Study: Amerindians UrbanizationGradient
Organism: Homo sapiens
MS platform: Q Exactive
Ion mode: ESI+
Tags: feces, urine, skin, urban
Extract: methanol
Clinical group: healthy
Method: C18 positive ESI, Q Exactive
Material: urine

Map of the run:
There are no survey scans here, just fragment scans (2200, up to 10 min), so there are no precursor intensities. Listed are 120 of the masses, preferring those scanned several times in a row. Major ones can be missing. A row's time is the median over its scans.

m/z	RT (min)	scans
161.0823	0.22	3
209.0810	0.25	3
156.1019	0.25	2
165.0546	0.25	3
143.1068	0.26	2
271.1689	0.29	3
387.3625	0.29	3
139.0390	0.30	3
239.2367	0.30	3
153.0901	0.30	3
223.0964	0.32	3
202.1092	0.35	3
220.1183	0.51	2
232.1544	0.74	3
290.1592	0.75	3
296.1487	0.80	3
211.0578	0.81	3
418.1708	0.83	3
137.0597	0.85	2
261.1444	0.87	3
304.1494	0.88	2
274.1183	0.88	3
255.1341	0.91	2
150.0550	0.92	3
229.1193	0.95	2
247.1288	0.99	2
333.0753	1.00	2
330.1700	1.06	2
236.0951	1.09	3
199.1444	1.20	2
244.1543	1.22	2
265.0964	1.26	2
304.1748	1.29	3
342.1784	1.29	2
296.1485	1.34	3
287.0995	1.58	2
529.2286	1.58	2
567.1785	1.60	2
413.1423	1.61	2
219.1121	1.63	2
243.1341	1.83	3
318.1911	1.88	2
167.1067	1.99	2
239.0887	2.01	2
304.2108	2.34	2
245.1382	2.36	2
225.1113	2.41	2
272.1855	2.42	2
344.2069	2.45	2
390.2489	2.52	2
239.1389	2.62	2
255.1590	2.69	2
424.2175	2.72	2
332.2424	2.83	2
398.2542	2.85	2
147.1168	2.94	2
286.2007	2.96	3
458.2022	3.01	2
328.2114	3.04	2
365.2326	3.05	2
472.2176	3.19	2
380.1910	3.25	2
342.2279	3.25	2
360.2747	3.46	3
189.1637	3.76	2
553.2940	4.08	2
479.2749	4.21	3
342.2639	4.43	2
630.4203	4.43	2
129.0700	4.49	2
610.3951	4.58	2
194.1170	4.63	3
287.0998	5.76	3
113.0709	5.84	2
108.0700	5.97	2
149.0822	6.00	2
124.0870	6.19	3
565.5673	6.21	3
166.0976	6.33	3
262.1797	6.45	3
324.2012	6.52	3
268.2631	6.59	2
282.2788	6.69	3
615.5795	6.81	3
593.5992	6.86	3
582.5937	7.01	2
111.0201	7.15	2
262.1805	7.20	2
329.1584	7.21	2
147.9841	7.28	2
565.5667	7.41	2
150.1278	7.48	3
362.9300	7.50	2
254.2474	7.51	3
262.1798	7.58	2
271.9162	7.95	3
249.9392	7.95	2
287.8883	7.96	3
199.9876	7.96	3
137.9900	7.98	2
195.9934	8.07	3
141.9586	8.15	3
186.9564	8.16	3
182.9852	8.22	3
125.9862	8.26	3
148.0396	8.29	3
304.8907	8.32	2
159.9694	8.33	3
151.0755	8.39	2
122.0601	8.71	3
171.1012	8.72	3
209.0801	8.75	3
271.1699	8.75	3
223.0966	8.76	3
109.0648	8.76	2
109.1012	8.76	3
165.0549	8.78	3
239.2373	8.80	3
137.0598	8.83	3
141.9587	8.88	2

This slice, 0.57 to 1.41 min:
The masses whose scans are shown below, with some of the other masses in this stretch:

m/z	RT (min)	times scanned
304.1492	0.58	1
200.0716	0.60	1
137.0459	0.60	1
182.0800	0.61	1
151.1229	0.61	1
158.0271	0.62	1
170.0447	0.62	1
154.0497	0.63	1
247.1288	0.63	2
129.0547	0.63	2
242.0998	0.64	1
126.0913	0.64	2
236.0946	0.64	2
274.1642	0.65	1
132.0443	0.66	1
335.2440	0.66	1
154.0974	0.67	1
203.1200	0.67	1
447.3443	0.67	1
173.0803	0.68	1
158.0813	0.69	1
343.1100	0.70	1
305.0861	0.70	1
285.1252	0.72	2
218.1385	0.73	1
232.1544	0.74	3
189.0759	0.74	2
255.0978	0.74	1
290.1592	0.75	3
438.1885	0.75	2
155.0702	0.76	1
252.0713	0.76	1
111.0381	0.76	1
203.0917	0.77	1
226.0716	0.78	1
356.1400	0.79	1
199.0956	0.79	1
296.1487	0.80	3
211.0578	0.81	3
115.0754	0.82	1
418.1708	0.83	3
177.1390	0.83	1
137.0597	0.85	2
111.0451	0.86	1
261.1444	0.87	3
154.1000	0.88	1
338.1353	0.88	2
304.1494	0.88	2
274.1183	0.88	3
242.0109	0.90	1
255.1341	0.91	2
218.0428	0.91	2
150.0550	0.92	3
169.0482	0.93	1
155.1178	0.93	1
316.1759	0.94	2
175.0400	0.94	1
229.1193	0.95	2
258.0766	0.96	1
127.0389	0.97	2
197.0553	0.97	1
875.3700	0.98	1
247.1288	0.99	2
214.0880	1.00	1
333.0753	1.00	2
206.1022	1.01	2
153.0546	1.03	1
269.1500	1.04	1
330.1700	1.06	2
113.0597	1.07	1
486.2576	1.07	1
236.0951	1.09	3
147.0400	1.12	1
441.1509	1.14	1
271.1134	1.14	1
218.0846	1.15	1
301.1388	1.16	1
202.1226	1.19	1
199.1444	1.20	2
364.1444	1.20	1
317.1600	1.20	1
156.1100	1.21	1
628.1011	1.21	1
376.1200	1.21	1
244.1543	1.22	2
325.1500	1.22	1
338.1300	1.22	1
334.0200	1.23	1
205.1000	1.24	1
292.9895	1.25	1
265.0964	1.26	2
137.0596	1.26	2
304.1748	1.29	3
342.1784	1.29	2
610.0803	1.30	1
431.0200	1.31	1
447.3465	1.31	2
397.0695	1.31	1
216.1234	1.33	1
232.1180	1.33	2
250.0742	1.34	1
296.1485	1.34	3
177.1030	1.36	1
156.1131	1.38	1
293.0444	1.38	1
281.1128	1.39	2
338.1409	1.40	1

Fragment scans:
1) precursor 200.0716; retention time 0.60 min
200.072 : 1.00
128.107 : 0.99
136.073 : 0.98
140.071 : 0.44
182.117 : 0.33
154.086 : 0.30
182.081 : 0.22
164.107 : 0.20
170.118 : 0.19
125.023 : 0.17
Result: The ion is C7H15NNaO2S+. Another ion of the same compound would help confirm this.

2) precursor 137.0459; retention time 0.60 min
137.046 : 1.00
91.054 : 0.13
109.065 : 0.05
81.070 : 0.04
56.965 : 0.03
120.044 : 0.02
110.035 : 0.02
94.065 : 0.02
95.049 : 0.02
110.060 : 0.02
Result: C5H5N4O+; most likely C5H4N4O as [M+H]+. No structure assigned.

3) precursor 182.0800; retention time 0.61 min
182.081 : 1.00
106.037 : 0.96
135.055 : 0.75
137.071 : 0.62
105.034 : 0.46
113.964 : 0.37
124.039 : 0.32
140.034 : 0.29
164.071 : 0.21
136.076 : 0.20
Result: Best ion formula, uncertain: C9H12NO3+. This scan alone may not settle the call.

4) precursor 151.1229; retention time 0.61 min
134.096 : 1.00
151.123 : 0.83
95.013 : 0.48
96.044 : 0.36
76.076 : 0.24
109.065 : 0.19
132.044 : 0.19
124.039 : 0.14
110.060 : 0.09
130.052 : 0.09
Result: Best ion formula, uncertain: C9H15N2+.

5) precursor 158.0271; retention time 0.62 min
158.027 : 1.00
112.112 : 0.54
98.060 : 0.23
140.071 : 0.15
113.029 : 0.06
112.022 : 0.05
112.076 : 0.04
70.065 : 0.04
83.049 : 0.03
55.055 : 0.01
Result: Best ion formula, uncertain: C6H8NO2S+. The call may need more than this one scan.

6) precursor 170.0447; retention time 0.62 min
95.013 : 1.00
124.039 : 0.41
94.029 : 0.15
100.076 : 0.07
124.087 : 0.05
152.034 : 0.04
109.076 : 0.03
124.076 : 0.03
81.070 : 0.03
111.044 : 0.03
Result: Likely N-(2-furoyl)glycine, O=C(O)CNC(=O)c1ccco1 (C7H7NO4, [M+H]+). Confidence 0.80. Class: Carboxylic acids and derivatives.
Assigned peaks:
  m/z 94.029 C5H4NO+
  m/z 95.013 C5H3O2+ (*C(=O)c1ccco1)
  m/z 124.039 C6H6NO2+
Chance of each structure for C7H7NO4 [M+H]+:
  N-(2-furoyl)glycine, O=C(O)CNC(=O)c1ccco1 0.80
  none of these 0.20

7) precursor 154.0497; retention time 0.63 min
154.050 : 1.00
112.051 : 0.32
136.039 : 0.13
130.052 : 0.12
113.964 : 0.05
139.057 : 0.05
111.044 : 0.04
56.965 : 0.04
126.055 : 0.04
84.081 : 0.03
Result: C7H8NO3+; most likely C7H7NO3 as [M+H]+. No structure assigned.

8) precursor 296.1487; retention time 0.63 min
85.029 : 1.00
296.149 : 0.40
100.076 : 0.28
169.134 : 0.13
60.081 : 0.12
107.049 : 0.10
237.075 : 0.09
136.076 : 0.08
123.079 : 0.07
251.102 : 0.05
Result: C15H22NO5+; most likely C15H21NO5 as [M+H]+. No structure assigned. Confidence 0.84.
Assigned peaks:
  m/z 60.081 C3H10N+
  m/z 85.029 C4H5O2+
  m/z 100.076 C5H10NO+
  m/z 107.049 C7H7O+
  m/z 136.076 C8H10NO+
  m/z 237.075 C12H13O5+
  m/z 296.149 C15H22NO5+ precursor
Chance of each structure for C15H21NO5 [M+H]+:
  4-hydroxyphenylacetoylcarnitine, C[N+](C)(C)CC(CC(=O)[O-])OC(=O)Cc1ccc(O)cc1 0.26
  none of these 0.74

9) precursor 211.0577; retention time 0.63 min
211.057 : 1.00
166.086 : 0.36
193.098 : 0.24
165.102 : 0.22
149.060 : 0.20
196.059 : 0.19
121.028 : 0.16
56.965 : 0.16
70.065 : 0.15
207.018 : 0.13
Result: Not annotated.

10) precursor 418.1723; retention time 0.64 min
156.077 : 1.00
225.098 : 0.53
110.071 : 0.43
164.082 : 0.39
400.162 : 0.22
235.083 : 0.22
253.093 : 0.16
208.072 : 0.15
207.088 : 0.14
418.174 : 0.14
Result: [M+H]+ of C19H23N5O6; a weak lead is NC(CC(=O)O)C(=O)NC(Cc1cnc[nH]1)C(=O)NC(Cc1ccccc1)C(=O)O or something close to it. Confidence 0.52.
Assigned peaks:
  m/z 110.071 C5H8N3+
  m/z 156.077 C6H10N3O2+
  m/z 164.082 C8H10N3O+
  m/z 207.088 C9H11N4O2+
  m/z 208.072 C9H10N3O3+
  m/z 225.098 C9H13N4O3+
  m/z 235.083 C10H11N4O3+
  m/z 253.093 C10H13N4O4+
  m/z 400.162 C19H22N5O5+
  m/z 418.174 C19H24N5O6+ precursor
Chance of each structure for C19H23N5O6 [M+H]+:
  NC(CC(=O)O)C(=O)NC(Cc1cnc[nH]1)C(=O)NC(Cc1ccccc1)C(=O)O 0.26
  none of these 0.74

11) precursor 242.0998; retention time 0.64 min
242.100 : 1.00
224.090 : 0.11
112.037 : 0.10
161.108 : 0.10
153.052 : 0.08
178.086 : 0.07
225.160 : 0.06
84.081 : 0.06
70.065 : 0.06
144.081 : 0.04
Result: Tentatively pantothenic acid, CC(C)(CO)C(O)C(=O)NCCC(=O)O (C9H17NO5, [M+Na]+).

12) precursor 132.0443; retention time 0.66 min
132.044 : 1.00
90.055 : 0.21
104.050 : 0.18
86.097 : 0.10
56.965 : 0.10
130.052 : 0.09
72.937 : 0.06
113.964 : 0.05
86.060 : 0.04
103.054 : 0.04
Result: Best ion formula, uncertain: C8H6NO+. May be an in-source fragment.

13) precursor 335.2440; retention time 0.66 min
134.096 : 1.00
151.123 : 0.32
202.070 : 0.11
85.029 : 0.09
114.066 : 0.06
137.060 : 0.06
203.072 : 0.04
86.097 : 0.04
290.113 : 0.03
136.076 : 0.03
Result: Low-mass fragments fit 151.123 C9H15N2+, 134.096 C9H12N+, 85.029 C4H5O2+. Ranked ion formulas (unconfirmed): C18H31N4O2+ 0.15.

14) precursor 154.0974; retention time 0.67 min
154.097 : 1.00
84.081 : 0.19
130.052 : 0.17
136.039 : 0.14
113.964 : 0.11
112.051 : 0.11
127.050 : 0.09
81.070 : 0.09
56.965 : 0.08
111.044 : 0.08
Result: C7H12N3O+; most likely C7H11N3O as [M+H]+. No structure assigned.

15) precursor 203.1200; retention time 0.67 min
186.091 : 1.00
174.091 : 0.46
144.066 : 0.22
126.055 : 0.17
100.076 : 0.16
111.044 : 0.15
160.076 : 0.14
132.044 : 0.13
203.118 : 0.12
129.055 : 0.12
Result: C12H15N2O+; most likely C12H14N2O as [M+H]+. No structure assigned. Confidence 0.80.
Assigned peaks:
  m/z 100.076 C5H10NO+
  m/z 132.044 C8H6NO+
  m/z 160.076 C10H10NO+
  m/z 174.091 C11H12NO+
  m/z 186.091 C12H12NO+
  m/z 203.118 C12H15N2O+ precursor

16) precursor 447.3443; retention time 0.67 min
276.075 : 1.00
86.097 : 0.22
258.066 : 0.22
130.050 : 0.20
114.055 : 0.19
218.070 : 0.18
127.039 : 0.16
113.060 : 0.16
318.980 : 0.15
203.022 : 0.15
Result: Low-mass fragments fit 130.050 C5H8NO3+, 114.055 C5H8NO2+, 86.097 C5H12N+. Possible markers: 86.097 (leucine or isoleucine immonium).

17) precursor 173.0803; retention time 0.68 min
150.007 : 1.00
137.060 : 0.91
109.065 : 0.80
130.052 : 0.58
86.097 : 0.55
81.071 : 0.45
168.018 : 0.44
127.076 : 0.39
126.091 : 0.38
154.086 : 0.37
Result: Precursor loses 2 H2O to 137.060, CH2O2 to 127.076, CH2O2 + H2O to 109.065. Low-mass fragments fit 127.076 C7H11O2+.

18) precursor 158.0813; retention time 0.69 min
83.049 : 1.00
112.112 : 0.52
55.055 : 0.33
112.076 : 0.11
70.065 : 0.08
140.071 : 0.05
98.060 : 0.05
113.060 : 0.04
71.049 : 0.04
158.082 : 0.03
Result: C7H12NO3+; most likely C7H11NO3 as [M+H]+. No structure assigned. Confidence 0.90.
Assigned peaks:
  m/z 55.055 C4H7+
  m/z 70.065 C4H8N+
  m/z 71.049 C4H7O+
  m/z 83.049 C5H7O+
  m/z 98.060 C5H8NO+
  m/z 112.076 C6H10NO+
  m/z 113.060 C6H9O2+
  m/z 140.071 C7H10NO2+
  m/z 158.082 C7H12NO3+ precursor
Chance of each structure for C7H11NO3 [M+H]+:
  Tiglylglycine, CC=C(C)C(=O)NCC(=O)O 0.18
  CC(C)=CC(=O)NCC(=O)O 0.07
  none of these 0.75

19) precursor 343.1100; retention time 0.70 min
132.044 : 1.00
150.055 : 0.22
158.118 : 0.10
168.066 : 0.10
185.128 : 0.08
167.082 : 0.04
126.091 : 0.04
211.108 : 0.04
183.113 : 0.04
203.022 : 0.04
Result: Low-mass fragments fit 158.118 C8H16NO2+. Ranked ion formulas (unconfirmed): C12H20N2NaO8+ 0.12.

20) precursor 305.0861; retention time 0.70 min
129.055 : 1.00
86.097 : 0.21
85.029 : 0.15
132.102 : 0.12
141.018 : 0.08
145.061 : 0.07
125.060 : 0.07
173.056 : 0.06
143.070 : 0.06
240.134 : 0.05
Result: Precursor loses C6H8O6 to 129.055. Low-mass fragments fit 173.056 C6H9N2O4+, 145.061 C5H9N2O3+, 125.060 C7H9O2+, 86.097 C5H12N+, 85.029 C4H5O2+. Possible markers: 86.097 (leucine or isoleucine immonium).

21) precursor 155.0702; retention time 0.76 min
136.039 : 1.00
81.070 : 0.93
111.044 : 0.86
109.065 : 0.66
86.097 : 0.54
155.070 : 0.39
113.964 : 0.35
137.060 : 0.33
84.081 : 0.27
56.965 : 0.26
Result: Precursor loses H2O to 137.060, CH2O2 to 109.065, C2H2O3 to 81.070. Low-mass fragments fit 81.070 C6H9+.

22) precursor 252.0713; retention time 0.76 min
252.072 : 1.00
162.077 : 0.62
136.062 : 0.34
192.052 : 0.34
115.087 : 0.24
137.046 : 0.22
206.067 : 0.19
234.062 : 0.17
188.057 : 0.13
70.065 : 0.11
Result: C9H10N5O4+; most likely C9H9N5O4 as [M+H]+. No structure assigned. Confidence 0.98. Class: Carboxylic acids and derivatives.
Assigned peaks:
  m/z 136.062 C5H6N5+
  m/z 137.046 C5H5N4O+
  m/z 162.077 C7H8N5+
  m/z 188.057 C8H6N5O+
  m/z 192.052 C7H6N5O2+
  m/z 206.067 C8H8N5O2+
  m/z 234.062 C9H8N5O3+
  m/z 252.072 C9H10N5O4+ precursor
Chance of each structure for C9H9N5O4 [M+H]+:
  2-(9H-purin-6-ylamino)butanedioic acid, O=C(O)CC(Nc1ncnc2[nH]cnc12)C(=O)O 0.45
  O=C(O)CC(N=c1ncnc2[nH][nH]cc1-2)C(=O)O (in silico) 0.03
  none of these 0.52

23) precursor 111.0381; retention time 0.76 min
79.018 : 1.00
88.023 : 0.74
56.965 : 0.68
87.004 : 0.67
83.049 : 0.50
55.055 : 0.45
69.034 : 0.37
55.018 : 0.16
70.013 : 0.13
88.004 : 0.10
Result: Unassigned.

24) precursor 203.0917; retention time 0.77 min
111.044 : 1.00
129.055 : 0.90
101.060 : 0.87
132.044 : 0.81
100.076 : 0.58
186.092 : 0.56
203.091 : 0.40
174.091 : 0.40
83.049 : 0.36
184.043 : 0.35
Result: Low-mass fragments fit 83.049 C5H7O+.

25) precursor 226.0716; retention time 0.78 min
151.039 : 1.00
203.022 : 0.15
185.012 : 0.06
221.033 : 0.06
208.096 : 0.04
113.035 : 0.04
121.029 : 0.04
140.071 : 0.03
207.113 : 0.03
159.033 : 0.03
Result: The ion is C10H12NO5+. Confidence 0.97. Class: Carboxylic acids and derivatives. This scan alone may not settle the call.
Assigned peaks:
  m/z 151.039 C8H7O3+

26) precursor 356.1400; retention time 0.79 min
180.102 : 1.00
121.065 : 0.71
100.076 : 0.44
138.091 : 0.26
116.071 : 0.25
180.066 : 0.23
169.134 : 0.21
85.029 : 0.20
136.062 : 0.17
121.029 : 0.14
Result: Low-mass fragments fit 138.091 C8H12NO+, 116.071 C5H10NO2+, 85.029 C4H5O2+.

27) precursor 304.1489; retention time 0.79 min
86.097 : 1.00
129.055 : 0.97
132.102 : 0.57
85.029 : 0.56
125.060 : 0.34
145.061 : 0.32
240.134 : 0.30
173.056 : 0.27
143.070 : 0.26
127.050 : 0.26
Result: C12H22N3O6+; most likely C12H21N3O6 as [M+H]+. No structure assigned. This scan alone may not settle the call. Confidence 0.85.
Assigned peaks:
  m/z 85.029 C4H5O2+
  m/z 86.097 C5H12N+
  m/z 125.060 C7H9O2+
  m/z 127.050 C5H7N2O2+
  m/z 129.055 C6H9O3+
  m/z 132.102 C6H14NO2+
  m/z 143.070 C7H11O3+
  m/z 145.061 C5H9N2O3+
  m/z 173.056 C6H9N2O4+
  m/z 240.134 C11H18N3O3+

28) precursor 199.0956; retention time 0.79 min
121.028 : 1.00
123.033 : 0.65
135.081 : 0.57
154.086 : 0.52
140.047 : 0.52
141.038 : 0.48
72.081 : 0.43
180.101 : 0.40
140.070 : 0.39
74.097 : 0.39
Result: Best ion formula, uncertain: C10H15O4+.

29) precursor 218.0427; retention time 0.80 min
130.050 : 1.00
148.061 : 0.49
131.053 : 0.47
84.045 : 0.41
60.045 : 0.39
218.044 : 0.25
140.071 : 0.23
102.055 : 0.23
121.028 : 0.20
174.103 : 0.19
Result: Best ion formula, uncertain: C9H9NNaO4+. Another ion of the same compound would help confirm this.

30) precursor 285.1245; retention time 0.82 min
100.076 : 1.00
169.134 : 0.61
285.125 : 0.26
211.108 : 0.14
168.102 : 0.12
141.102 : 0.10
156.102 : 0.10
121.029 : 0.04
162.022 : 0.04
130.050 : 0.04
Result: C13H21N2O3S+; most likely C13H20N2O3S as [M+H]+. No structure assigned. Confidence 0.77.
Assigned peaks:
  m/z 100.076 C5H10NO+
  m/z 121.029 C7H5O2+
  m/z 130.050 C5H8NO3+
  m/z 141.102 C7H13N2O+
  m/z 156.102 C8H14NO2+
  m/z 162.022 C5H8NO3S+
  m/z 168.102 C9H14NO2+
  m/z 169.134 C9H17N2O+
  m/z 211.108 C10H15N2O3+
  m/z 285.125 C13H21N2O3S+ precursor
Chance of each structure for C13H20N2O3S [M+H]+:
  CC(=O)NCCCNCc1ccc(S(C)(=O)=O)cc1 (in silico) 0.16
  none of these 0.84

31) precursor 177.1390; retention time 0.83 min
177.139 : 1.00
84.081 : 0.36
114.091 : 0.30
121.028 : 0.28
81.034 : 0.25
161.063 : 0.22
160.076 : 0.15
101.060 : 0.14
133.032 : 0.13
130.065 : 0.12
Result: Best ion formula, uncertain: C11H17N2+.

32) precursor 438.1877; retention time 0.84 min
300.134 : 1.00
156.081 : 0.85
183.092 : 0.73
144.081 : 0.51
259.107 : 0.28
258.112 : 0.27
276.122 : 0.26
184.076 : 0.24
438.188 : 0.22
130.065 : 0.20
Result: C20H28N3O8+; most likely C20H27N3O8 as [M+H]+. No structure assigned. This scan alone may not settle the call. Confidence 0.75.
Assigned peaks:
  m/z 130.065 C9H8N+
  m/z 144.081 C10H10N+
  m/z 156.081 C11H10N+
  m/z 183.092 C12H11N2+
  m/z 184.076 C12H10NO+
  m/z 258.112 C15H16NO3+
  m/z 259.107 C14H15N2O3+
  m/z 276.122 C15H18NO4+
  m/z 300.134 C16H18N3O3+
  m/z 438.188 C20H28N3O8+ precursor

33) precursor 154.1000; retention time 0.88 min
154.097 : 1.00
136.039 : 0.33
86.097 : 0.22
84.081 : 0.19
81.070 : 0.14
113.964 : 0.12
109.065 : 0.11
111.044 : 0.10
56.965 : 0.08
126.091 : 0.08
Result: C7H12N3O+; most likely C7H11N3O as [M+H]+. No structure assigned.

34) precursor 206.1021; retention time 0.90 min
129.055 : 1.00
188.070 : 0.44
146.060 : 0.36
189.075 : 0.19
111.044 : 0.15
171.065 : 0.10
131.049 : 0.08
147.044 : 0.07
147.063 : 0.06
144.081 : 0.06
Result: C8H16NO5+; most likely C8H12O5 as [M+NH4]+. No structure assigned. Confidence 0.97.
Assigned peaks:
  m/z 111.044 C6H7O2+
  m/z 129.055 C6H9O3+
  m/z 171.065 C8H11O4+
Chance of each structure for C8H12O5 [M+NH4]+:
  2-[(2S,5R)-5-(carboxymethyl)oxolan-2-yl]acetic acid, O=C(O)CC1CCC(CC(=O)O)O1 0.28
  none of these 0.72

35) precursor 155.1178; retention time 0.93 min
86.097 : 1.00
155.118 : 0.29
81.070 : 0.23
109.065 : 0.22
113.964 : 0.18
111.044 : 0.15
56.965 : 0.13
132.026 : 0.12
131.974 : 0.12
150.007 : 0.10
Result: The ion is C8H15N2O+. May be an in-source fragment. Confidence 0.99.
Assigned peaks:
  m/z 81.070 C6H9+
  m/z 86.097 C5H12N+
  m/z 109.065 C7H9O+
  m/z 155.118 C8H15N2O+ precursor

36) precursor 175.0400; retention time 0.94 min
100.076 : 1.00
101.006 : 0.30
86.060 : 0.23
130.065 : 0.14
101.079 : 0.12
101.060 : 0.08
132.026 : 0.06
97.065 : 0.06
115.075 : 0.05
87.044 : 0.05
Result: Low-mass fragments fit 101.060 C5H9O2+, 100.076 C5H10NO+, 97.065 C6H9O+, 86.060 C4H8NO+.

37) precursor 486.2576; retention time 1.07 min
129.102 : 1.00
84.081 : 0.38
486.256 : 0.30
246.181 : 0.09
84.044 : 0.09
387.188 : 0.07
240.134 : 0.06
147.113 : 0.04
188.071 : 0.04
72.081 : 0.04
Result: The ion is C21H36N5O8+. Confidence 0.91.
Assigned peaks:
  m/z 84.044 C4H6NO+
  m/z 84.081 C5H10N+
  m/z 129.102 C6H13N2O+
  m/z 240.134 C11H18N3O3+
  m/z 246.181 C11H24N3O3+
  m/z 387.188 C16H27N4O7+
  m/z 486.256 C21H36N5O8+ precursor

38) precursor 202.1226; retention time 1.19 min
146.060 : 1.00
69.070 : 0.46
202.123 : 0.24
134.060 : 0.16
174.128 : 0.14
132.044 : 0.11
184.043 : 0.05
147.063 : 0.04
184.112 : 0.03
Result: C13H16NO+; most likely C13H15NO as [M+H]+. No structure assigned. Confidence 0.82. Class: Indoles and derivatives.
Assigned peaks:
  m/z 69.070 C5H9+
  m/z 132.044 C8H6NO+
  m/z 134.060 C8H8NO+
  m/z 146.060 C9H8NO+
  m/z 174.128 C12H16N+
  m/z 202.123 C13H16NO+ precursor

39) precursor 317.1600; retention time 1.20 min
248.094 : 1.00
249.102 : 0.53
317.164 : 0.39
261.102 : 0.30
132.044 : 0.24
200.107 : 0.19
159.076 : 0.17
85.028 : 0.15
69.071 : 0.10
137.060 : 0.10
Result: Low-mass fragments fit 159.076 C6H11N2O3+, 85.028 C4H5O2+.

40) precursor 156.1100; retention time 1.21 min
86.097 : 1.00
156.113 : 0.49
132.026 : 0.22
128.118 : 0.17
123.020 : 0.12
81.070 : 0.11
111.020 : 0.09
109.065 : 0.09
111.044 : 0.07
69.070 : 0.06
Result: Low-mass fragments fit 86.097 C5H12N+. Possible markers: 86.097 (leucine or isoleucine immonium).

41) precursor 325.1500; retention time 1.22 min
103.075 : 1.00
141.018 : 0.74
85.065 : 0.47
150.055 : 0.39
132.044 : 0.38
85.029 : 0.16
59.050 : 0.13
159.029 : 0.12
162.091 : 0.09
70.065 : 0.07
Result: C13H25O9+; most likely C13H24O9 as [M+H]+. No structure assigned. Confidence 0.98.
Assigned peaks:
  m/z 59.050 C3H7O+
  m/z 85.029 C4H5O2+
  m/z 85.065 C5H9O+
  m/z 103.075 C5H11O2+
  m/z 141.018 C6H5O4+
  m/z 159.029 C6H7O5+

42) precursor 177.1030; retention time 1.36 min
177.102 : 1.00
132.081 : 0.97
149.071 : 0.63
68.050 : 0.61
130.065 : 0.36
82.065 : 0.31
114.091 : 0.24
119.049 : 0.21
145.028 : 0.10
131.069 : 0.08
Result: Best ion formula, uncertain: C10H13N2O+. Confidence 0.55.
Assigned peaks:
  m/z 68.050 C4H6N+
  m/z 82.065 C5H8N+
  m/z 119.049 C8H7O+
  m/z 130.065 C9H8N+
  m/z 132.081 C9H10N+
  m/z 149.071 C8H9N2O+
  m/z 177.102 C10H13N2O+ precursor

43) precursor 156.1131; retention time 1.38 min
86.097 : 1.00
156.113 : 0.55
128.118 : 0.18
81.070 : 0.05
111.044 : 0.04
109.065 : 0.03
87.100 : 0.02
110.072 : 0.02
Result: C7H14N3O+; most likely C7H13N3O as [M+H]+. No structure assigned. Confidence 0.94.
Assigned peaks:
  m/z 81.070 C6H9+
  m/z 86.097 C5H12N+
  m/z 128.118 C6H14N3+
  m/z 156.113 C7H14N3O+ precursor
Chance of each structure for C7H13N3O [M+H]+:
  2-amino-4,4-diethyl-1H-imidazol-5-one, CCC1(CC)N=C(N)NC1=O 0.18
  2-amino-4-butyl-1,4-dihydroimidazol-5-one, CCCCC1N=C(N)NC1=O 0.14
  2-amino-4-(2-methylpropyl)-1,4-dihydroimidazol-5-one, CC(C)CC1N=C(N)NC1=O 0.10
  none of these 0.58

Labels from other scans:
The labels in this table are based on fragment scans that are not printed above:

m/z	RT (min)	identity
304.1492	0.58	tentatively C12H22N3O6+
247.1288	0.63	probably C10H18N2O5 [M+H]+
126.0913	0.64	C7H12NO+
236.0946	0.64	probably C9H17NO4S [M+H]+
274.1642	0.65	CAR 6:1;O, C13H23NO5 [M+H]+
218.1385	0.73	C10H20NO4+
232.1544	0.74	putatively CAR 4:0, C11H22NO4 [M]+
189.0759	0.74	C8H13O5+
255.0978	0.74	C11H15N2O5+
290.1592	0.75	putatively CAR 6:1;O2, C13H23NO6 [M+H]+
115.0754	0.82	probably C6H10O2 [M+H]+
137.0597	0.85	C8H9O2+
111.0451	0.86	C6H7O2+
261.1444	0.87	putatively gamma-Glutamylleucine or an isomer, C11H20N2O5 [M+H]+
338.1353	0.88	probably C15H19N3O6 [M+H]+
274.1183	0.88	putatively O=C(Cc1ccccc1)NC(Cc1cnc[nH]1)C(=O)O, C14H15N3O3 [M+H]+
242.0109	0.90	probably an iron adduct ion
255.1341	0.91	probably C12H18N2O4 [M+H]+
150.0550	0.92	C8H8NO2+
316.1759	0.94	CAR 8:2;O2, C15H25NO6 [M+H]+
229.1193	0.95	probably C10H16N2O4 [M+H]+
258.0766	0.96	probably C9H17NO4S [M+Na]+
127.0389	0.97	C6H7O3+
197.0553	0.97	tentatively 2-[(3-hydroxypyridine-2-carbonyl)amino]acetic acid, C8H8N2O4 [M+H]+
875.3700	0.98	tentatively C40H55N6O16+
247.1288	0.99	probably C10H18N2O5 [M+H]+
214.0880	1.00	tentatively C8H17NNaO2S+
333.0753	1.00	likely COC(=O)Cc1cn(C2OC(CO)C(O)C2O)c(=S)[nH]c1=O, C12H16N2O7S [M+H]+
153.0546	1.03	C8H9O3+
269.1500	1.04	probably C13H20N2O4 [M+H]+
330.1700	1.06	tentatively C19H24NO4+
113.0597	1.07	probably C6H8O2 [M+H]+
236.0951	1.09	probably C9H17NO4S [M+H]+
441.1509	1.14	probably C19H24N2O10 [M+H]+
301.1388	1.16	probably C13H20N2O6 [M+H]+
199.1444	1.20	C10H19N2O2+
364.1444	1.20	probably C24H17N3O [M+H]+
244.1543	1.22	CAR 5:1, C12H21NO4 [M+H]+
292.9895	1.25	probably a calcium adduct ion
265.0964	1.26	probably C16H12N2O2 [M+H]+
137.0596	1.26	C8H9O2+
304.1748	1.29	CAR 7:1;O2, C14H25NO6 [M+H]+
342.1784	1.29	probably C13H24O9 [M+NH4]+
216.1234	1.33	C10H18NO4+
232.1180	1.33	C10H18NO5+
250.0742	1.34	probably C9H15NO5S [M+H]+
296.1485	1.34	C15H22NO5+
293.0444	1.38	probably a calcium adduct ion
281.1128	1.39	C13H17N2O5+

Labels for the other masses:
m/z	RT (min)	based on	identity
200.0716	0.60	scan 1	probably C7H15NNaO2S+
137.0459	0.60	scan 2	probably C5H4N4O [M+H]+
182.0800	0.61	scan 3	tentatively C9H12NO3+
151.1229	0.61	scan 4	tentatively C9H15N2+
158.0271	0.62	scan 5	tentatively C6H8NO2S+
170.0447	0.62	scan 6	likely N-(2-furoyl)glycine, C7H7NO4 [M+H]+
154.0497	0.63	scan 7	probably C7H7NO3 [M+H]+
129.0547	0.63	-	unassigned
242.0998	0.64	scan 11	tentatively pantothenic acid, C9H17NO5 [M+Na]+
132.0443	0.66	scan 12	tentatively C8H6NO+
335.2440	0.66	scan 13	unassigned
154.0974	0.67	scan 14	probably C7H11N3O [M+H]+
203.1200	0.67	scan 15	probably C12H14N2O [M+H]+
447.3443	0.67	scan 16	unassigned
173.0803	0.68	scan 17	unassigned
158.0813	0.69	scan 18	probably C7H11NO3 [M+H]+
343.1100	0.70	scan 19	unassigned
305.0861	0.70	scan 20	unassigned
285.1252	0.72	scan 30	probably C13H20N2O3S [M+H]+
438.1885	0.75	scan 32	probably C20H27N3O8 [M+H]+
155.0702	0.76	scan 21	unassigned
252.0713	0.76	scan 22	probably C9H9N5O4 [M+H]+
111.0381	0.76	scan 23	unassigned
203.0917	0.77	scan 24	unassigned
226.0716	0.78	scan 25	probably C10H12NO5+
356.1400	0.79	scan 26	unassigned
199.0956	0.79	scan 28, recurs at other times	tentatively C10H15O4+ (perhaps background, or a peak's tail)
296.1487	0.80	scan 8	probably C15H21NO5 [M+H]+
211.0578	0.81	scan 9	unassigned
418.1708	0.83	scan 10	tentatively NC(CC(=O)O)C(=O)NC(Cc1cnc[nH]1)C(=O)NC(Cc1ccccc1)C(=O)O or an isomer, C19H23N5O6 [M+H]+
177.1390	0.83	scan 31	tentatively C11H17N2+
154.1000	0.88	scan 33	probably C7H11N3O [M+H]+
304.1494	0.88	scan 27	probably C12H21N3O6 [M+H]+
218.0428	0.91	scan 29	tentatively C9H9NNaO4+
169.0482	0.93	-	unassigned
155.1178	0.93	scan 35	C8H15N2O+
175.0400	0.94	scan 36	unassigned
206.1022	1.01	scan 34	probably C8H12O5 [M+NH4]+
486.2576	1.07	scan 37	C21H36N5O8+
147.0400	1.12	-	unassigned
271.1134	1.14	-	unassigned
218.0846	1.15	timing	probably [M+H-H2O]+ of the molecule that gives 236.0951 (C9H17NO4S)
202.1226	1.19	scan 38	probably C13H15NO [M+H]+
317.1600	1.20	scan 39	unassigned
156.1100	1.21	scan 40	unassigned
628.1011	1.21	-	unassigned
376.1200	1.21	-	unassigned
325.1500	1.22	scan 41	probably C13H24O9 [M+H]+
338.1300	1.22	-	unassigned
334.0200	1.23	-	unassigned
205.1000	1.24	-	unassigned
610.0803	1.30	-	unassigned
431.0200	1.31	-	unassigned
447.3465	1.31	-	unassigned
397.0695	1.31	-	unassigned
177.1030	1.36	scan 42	tentatively C10H13N2O+
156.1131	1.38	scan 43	probably C7H13N3O [M+H]+
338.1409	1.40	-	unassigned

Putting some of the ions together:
- At 1.09 min, 2 masses probably come from one molecule, C9H17NO4S: 236.0951 [M+H]+ and 218.0846 [M+H-H2O]+.